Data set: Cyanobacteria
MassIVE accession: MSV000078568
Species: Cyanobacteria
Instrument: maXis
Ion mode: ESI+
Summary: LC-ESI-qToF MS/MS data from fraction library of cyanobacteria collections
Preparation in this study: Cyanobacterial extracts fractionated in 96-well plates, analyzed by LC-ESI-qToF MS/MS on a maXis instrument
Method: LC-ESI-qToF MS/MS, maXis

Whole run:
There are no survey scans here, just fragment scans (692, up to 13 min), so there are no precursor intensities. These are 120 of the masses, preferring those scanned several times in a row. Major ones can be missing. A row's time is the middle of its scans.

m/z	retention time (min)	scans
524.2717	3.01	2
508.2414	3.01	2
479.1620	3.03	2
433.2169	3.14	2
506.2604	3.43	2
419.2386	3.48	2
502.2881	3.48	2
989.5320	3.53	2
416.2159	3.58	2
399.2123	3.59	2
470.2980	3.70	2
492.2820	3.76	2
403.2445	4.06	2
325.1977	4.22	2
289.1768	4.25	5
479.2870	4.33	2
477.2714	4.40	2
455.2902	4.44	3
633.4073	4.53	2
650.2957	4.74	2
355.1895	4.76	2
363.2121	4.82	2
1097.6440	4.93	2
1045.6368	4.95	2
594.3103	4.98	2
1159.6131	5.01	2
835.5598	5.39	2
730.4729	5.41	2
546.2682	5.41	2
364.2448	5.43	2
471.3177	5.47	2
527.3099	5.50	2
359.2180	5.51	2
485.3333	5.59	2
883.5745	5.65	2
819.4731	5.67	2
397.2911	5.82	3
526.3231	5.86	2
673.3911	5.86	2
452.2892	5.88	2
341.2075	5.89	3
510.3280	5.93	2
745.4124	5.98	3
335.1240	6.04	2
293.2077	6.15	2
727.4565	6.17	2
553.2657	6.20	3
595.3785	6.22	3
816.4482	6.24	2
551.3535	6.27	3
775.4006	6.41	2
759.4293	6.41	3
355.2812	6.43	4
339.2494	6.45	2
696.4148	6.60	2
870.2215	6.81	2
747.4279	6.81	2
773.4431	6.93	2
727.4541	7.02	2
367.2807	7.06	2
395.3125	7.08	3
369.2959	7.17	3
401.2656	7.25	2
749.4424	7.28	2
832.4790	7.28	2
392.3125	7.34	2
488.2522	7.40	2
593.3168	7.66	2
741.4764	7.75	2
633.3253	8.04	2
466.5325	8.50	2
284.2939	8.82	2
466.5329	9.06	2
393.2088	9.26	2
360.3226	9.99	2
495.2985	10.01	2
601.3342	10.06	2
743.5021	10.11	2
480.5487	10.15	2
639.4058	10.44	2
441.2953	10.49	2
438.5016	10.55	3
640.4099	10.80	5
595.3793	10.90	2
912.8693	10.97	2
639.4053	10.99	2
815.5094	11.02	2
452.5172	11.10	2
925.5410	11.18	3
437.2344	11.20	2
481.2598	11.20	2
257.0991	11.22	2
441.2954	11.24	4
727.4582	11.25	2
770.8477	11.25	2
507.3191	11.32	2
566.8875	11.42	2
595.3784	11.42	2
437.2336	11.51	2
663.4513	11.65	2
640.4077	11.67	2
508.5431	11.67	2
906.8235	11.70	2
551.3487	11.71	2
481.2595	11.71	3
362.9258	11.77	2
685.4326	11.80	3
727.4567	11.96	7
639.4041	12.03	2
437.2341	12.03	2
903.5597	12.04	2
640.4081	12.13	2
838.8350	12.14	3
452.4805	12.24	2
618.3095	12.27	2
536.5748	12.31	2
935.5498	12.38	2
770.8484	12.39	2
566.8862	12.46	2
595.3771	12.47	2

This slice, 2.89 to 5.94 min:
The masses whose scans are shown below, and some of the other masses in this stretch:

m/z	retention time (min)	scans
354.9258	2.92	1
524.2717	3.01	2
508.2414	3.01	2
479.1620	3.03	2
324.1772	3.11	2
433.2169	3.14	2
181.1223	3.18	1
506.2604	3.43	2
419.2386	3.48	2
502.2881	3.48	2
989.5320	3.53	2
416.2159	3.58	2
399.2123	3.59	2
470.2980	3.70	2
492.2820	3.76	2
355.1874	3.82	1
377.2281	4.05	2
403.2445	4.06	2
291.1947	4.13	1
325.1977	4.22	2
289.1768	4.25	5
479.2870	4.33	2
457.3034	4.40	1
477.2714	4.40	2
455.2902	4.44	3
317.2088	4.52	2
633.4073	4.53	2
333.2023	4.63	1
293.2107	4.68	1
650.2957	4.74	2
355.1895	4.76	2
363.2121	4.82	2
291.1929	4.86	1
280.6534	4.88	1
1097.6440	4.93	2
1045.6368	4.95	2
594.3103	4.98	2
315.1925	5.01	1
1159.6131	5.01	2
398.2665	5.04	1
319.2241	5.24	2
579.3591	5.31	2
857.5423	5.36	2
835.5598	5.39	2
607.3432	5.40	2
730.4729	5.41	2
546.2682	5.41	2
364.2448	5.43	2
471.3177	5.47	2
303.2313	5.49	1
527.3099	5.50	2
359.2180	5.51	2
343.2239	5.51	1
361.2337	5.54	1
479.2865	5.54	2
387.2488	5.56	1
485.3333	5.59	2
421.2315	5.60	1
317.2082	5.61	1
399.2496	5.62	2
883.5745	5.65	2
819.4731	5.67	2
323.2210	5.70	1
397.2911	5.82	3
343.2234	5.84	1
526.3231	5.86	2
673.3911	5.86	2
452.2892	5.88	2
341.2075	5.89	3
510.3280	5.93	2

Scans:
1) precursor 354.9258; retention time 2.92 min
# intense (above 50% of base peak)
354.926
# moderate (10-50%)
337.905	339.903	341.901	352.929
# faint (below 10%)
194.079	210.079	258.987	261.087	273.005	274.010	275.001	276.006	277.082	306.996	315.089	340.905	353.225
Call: Likely inorganic or metal-containing ion. Estimated probability 0.80.

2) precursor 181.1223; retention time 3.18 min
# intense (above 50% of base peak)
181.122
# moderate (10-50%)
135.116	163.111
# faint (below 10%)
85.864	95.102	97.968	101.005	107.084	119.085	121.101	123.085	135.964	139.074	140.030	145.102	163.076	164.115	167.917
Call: Composition C11H17O2+; not identified further. Estimated probability 1.00.
Peak assignments: 181.122 C11H17O2+ precursor; 163.111 C11H15O+; 145.102 C11H13+; 139.074 C8H11O2+; 135.116 C10H15+; 121.101 C9H13+; 119.085 C9H11+; 107.084 C8H11+

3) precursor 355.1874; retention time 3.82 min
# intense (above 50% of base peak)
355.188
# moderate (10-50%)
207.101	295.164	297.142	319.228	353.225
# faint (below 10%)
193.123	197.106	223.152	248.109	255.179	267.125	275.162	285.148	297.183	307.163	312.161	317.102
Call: Best ion formula, uncertain: C20H28NaO4+.

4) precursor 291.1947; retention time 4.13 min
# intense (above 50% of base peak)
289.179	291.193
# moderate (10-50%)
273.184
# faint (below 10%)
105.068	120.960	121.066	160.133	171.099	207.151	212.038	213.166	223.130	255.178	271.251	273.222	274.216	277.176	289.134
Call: Best ion formula, uncertain: C18H27O3+. A better scan would help confirm this.

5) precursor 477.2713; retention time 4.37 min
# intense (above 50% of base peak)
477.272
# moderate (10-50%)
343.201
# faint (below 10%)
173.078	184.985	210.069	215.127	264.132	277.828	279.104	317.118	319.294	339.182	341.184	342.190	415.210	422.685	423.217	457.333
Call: Best ion formula, uncertain: C27H38N2NaO4+. Another ion of the same compound would help confirm this. Estimated probability 0.70.
Peak assignments: 477.272 C27H38N2NaO4+ precursor; 317.118 C19H18NaO3+; 279.104 C18H15O3+; 173.078 C6H14NaO4+

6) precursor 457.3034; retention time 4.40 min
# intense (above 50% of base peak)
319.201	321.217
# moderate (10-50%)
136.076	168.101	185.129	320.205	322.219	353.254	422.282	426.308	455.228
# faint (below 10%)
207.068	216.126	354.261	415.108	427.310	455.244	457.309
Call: Tentatively Doscadenamide A, C#CCCCCC(C)C(=O)NCCCCC1C(OC)=CC(=O)N1C(=O)C(C)CCCCC#C (C27H40N2O4, [M+H]+). Estimated probability 0.68.
Candidates for C27H40N2O4 [M+H]+, with the chance of each: 68% Doscadenamide A, C#CCCCCC(C)C(=O)NCCCCC1C(OC)=CC(=O)N1C(=O)C(C)CCCCC#C; 32% not listed
Peak assignments: 457.309 C27H41N2O4+ precursor; 354.261 C20H36NO4+; 321.217 C18H29N2O3+; 319.201 C18H27N2O3+; 185.129 C9H17N2O2+; 168.101 C9H14NO2+; 136.076 C8H10NO+

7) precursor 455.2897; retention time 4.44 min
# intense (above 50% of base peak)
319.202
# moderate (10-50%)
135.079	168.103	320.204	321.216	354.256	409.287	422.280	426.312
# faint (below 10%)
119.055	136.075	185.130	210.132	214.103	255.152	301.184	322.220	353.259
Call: Best ion formula, uncertain: C27H39N2O4+. Estimated probability 0.84.
Peak assignments: 409.287 C26H37N2O2+; 353.259 C23H33N2O+; 321.216 C18H29N2O3+; 168.103 C9H14NO2+; 136.075 C8H10NO+; 135.079 C9H11O+

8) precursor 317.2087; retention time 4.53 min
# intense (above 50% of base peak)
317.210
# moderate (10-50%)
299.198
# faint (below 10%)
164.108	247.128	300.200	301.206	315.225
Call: Best ion formula, uncertain: C20H29O3+. A better scan would help confirm this. Estimated probability 0.63.
Peak assignments: 317.210 C20H29O3+ precursor; 299.198 C20H27O2+

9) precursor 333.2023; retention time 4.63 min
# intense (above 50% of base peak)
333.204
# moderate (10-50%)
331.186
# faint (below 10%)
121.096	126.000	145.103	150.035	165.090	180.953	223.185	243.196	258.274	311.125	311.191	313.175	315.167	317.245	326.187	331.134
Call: Best ion formula, uncertain: C18H30NaO4+. Another ion of the same compound would help confirm this.

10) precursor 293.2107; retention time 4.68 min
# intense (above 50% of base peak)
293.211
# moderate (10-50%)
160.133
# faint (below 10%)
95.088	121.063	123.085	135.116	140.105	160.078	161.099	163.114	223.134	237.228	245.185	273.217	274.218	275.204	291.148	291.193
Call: Best ion formula, uncertain: C18H29O3+. Another ion of the same compound would help confirm this.

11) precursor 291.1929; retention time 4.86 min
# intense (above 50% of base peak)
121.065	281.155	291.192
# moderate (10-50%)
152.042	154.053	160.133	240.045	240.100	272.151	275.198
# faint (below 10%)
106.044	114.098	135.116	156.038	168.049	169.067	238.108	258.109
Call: Best ion formula, uncertain: C18H27O3+. A better scan would help confirm this.

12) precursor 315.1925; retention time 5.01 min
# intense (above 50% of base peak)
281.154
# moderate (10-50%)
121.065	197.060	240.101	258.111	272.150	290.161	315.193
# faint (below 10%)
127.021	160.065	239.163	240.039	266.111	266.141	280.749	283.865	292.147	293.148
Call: Best ion formula, uncertain: C18H28NaO3+. Another ion of the same compound would help confirm this. Some main peaks are unassigned, so the spectrum may be mixed.

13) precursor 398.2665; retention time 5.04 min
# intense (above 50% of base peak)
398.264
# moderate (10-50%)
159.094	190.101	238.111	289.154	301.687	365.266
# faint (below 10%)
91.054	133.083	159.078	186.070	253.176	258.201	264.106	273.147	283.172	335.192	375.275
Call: Best ion formula, uncertain: C23H37NNaO3+. Another ion of the same compound would help confirm this.

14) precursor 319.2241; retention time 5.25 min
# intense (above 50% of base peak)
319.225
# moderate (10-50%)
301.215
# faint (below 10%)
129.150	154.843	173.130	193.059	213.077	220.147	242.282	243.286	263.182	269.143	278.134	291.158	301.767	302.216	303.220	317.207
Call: Best ion formula, uncertain: C20H31O3+. A better scan would help confirm this. Estimated probability 0.65.
Peak assignments: 319.225 C20H31O3+ precursor; 301.215 C20H29O2+

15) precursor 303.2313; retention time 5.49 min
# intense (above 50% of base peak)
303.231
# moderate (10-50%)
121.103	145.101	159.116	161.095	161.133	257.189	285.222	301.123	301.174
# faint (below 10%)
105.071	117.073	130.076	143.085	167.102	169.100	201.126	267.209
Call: Composition C20H31O2+; not identified further. Estimated probability 1.00.
Peak assignments: 303.231 C20H31O2+ precursor; 285.222 C20H29O+; 267.209 C20H27+; 257.189 C18H25O+; 201.126 C14H17O+; 161.133 C12H17+; 161.095 C11H13O+; 159.116 C12H15+; 145.101 C11H13+; 143.085 C11H11+; 105.071 C8H9+

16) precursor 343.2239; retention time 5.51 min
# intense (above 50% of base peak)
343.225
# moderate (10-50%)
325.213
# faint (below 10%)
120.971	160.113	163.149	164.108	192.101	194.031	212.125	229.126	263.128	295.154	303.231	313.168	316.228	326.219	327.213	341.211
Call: Best ion formula, uncertain: C22H31O3+. A better scan would help confirm this. Estimated probability 0.68.
Candidates for C22H30O3 [M+H]+, with the chance of each: 14% megestrol, CC(=O)C1(O)CCC2C3C=C(C)C4=CC(=O)CCC4(C)C3CCC21C; 86% not listed
Peak assignments: 343.225 C22H31O3+ precursor; 325.213 C22H29O2+; 163.149 C12H19+

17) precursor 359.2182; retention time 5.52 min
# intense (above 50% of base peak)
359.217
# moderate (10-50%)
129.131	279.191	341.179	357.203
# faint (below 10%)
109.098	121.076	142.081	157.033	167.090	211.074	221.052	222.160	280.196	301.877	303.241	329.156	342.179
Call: Best ion formula, uncertain: C20H32NaO4+. A better scan would help confirm this.

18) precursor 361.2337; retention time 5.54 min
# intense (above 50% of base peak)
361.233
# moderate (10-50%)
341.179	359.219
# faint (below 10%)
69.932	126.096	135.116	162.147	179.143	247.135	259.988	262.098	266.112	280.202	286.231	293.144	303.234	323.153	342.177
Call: Best ion formula, uncertain: C20H34NaO4+. Another ion of the same compound would help confirm this.

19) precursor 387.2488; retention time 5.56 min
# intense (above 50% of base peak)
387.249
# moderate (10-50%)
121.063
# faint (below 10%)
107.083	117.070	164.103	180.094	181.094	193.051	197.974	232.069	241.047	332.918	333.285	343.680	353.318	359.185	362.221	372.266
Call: Best ion formula, uncertain: C22H36NaO4+. A better scan would help confirm this.

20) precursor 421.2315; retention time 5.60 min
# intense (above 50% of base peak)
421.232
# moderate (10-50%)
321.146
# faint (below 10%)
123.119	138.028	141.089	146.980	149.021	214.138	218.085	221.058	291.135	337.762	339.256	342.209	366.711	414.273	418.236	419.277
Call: Tentatively Tri(butoxyethyl)phosphate, CCCCOCCOP(=O)(OCCOCCCC)OCCOCCCC (C18H39O7P, [M+Na]+).

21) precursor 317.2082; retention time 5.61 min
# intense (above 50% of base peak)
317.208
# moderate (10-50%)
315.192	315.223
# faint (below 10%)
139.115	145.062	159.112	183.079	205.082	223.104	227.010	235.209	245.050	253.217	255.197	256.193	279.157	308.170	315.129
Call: Best ion formula, uncertain: C18H30NaO3+. Another ion of the same compound would help confirm this.

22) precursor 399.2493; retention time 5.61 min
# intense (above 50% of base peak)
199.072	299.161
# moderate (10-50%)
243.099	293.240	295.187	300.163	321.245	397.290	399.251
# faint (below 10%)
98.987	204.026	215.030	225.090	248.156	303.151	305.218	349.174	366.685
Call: Appears at about the same time as scan 20, and the two masses fit one molecule, C18H39O7P, as [M+Na]+ there and [M+H]+ here. The ion is then C18H40O7P+.
Candidates for C18H39O7P [M+H]+, with the chance of each: 44% Tri(butoxyethyl)phosphate, CCCCOC(C)OP(=O)(OC(C)OCCCC)OC(C)OCCCC; 9% tris[1-(2-methylpropoxy)ethyl] phosphate, CC(C)COC(C)OP(=O)(OC(C)OCC(C)C)OC(C)OCC(C)C; 47% not listed
Peak assignments: 399.251 C18H40O7P+ precursor; 299.161 C12H28O6P+; 243.099 C8H20O6P+; 225.090 C8H18O5P+; 215.030 C5H12O7P+; 199.072 C6H16O5P+

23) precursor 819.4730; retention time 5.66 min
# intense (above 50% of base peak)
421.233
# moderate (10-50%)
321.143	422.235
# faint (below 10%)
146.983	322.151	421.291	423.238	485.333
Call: Elutes with scan 20, and the two masses fit one molecule, C18H39O7P, as [M+Na]+ there and [2M+Na]+ here. So this ion is probably C36H78NaO14P2+.

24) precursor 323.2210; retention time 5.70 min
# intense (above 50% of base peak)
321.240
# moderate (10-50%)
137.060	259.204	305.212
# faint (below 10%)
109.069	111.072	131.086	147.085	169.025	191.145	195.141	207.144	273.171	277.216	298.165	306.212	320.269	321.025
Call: Best ion formula, uncertain: C19H31O4+. Some main peaks are unassigned, so the spectrum may be mixed.

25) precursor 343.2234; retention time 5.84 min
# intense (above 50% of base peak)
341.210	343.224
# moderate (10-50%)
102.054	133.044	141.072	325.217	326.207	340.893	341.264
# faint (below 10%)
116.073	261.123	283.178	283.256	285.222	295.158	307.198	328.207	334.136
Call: Best ion formula, uncertain: C20H32NaO3+. A better scan would help confirm this.

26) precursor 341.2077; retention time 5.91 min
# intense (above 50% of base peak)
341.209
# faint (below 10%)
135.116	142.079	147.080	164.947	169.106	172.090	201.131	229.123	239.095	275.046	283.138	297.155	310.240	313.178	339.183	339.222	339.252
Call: Best ion formula, uncertain: C20H30NaO3+. Another ion of the same compound would help confirm this.

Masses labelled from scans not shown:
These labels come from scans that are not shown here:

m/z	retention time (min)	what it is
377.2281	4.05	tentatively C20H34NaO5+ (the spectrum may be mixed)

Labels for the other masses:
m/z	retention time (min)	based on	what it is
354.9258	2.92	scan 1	probably an inorganic or metal-containing ion
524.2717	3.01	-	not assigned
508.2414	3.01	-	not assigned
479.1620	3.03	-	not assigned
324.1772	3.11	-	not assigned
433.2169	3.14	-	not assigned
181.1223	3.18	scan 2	C11H17O2+
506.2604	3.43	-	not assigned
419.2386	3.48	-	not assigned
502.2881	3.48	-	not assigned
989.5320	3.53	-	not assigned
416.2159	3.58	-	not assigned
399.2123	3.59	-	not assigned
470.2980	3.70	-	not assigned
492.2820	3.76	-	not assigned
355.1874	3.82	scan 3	tentatively C20H28NaO4+
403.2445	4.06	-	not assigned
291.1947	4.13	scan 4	tentatively C18H27O3+
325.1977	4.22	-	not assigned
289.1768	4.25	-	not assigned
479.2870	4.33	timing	probably [M+Na]+ of the molecule that gives 457.3034 (tentatively Doscadenamide A)
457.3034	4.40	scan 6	tentatively Doscadenamide A, C27H40N2O4 [M+H]+
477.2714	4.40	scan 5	tentatively C27H38N2NaO4+
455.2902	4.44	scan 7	tentatively C27H39N2O4+
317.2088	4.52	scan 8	tentatively C20H29O3+
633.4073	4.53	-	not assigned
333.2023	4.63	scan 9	tentatively C18H30NaO4+
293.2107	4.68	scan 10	tentatively C18H29O3+
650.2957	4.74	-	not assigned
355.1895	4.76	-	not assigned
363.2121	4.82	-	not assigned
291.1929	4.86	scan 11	tentatively C18H27O3+
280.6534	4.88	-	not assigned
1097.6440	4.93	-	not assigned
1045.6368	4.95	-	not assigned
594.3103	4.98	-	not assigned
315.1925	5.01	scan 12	tentatively C18H28NaO3+ (the spectrum may be mixed)
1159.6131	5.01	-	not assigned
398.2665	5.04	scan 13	tentatively C23H37NNaO3+
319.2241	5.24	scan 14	tentatively C20H31O3+
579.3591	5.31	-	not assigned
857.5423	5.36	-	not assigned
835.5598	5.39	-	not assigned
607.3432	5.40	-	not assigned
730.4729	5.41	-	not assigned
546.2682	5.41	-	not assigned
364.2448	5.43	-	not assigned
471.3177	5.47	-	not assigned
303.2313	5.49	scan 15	C20H31O2+
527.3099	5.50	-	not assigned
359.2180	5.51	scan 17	tentatively C20H32NaO4+
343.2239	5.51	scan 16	tentatively C22H31O3+
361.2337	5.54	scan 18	tentatively C20H34NaO4+
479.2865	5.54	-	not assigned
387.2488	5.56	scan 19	tentatively C22H36NaO4+
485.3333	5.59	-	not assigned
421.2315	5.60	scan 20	tentatively Tri(butoxyethyl)phosphate, C18H39O7P [M+Na]+, usually a lab contaminant
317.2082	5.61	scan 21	tentatively C18H30NaO3+
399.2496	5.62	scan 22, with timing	probably [M+H]+ of the molecule that gives 421.2315 (tentatively Tri(butoxyethyl)phosphate), usually a lab contaminant
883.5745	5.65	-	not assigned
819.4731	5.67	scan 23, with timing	probably [2M+Na]+ of the molecule that gives 421.2315 (tentatively Tri(butoxyethyl)phosphate), usually a lab contaminant
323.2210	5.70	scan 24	tentatively C19H31O4+ (the spectrum may be mixed)
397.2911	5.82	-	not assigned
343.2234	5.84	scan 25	tentatively C20H32NaO3+
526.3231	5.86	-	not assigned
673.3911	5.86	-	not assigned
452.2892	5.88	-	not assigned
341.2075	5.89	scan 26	tentatively C20H30NaO3+
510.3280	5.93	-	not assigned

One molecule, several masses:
- At 4.40 min, 2 masses probably come from one molecule, tentatively Doscadenamide A (C27H40N2O4): 457.3034 [M+H]+ and 479.2870 [M+Na]+.
- At 5.60 min, 3 masses probably come from one molecule, tentatively Tri(butoxyethyl)phosphate (C18H39O7P), usually a lab contaminant: 421.2315 [M+Na]+, 399.2496 [M+H]+ and 819.4731 [2M+Na]+.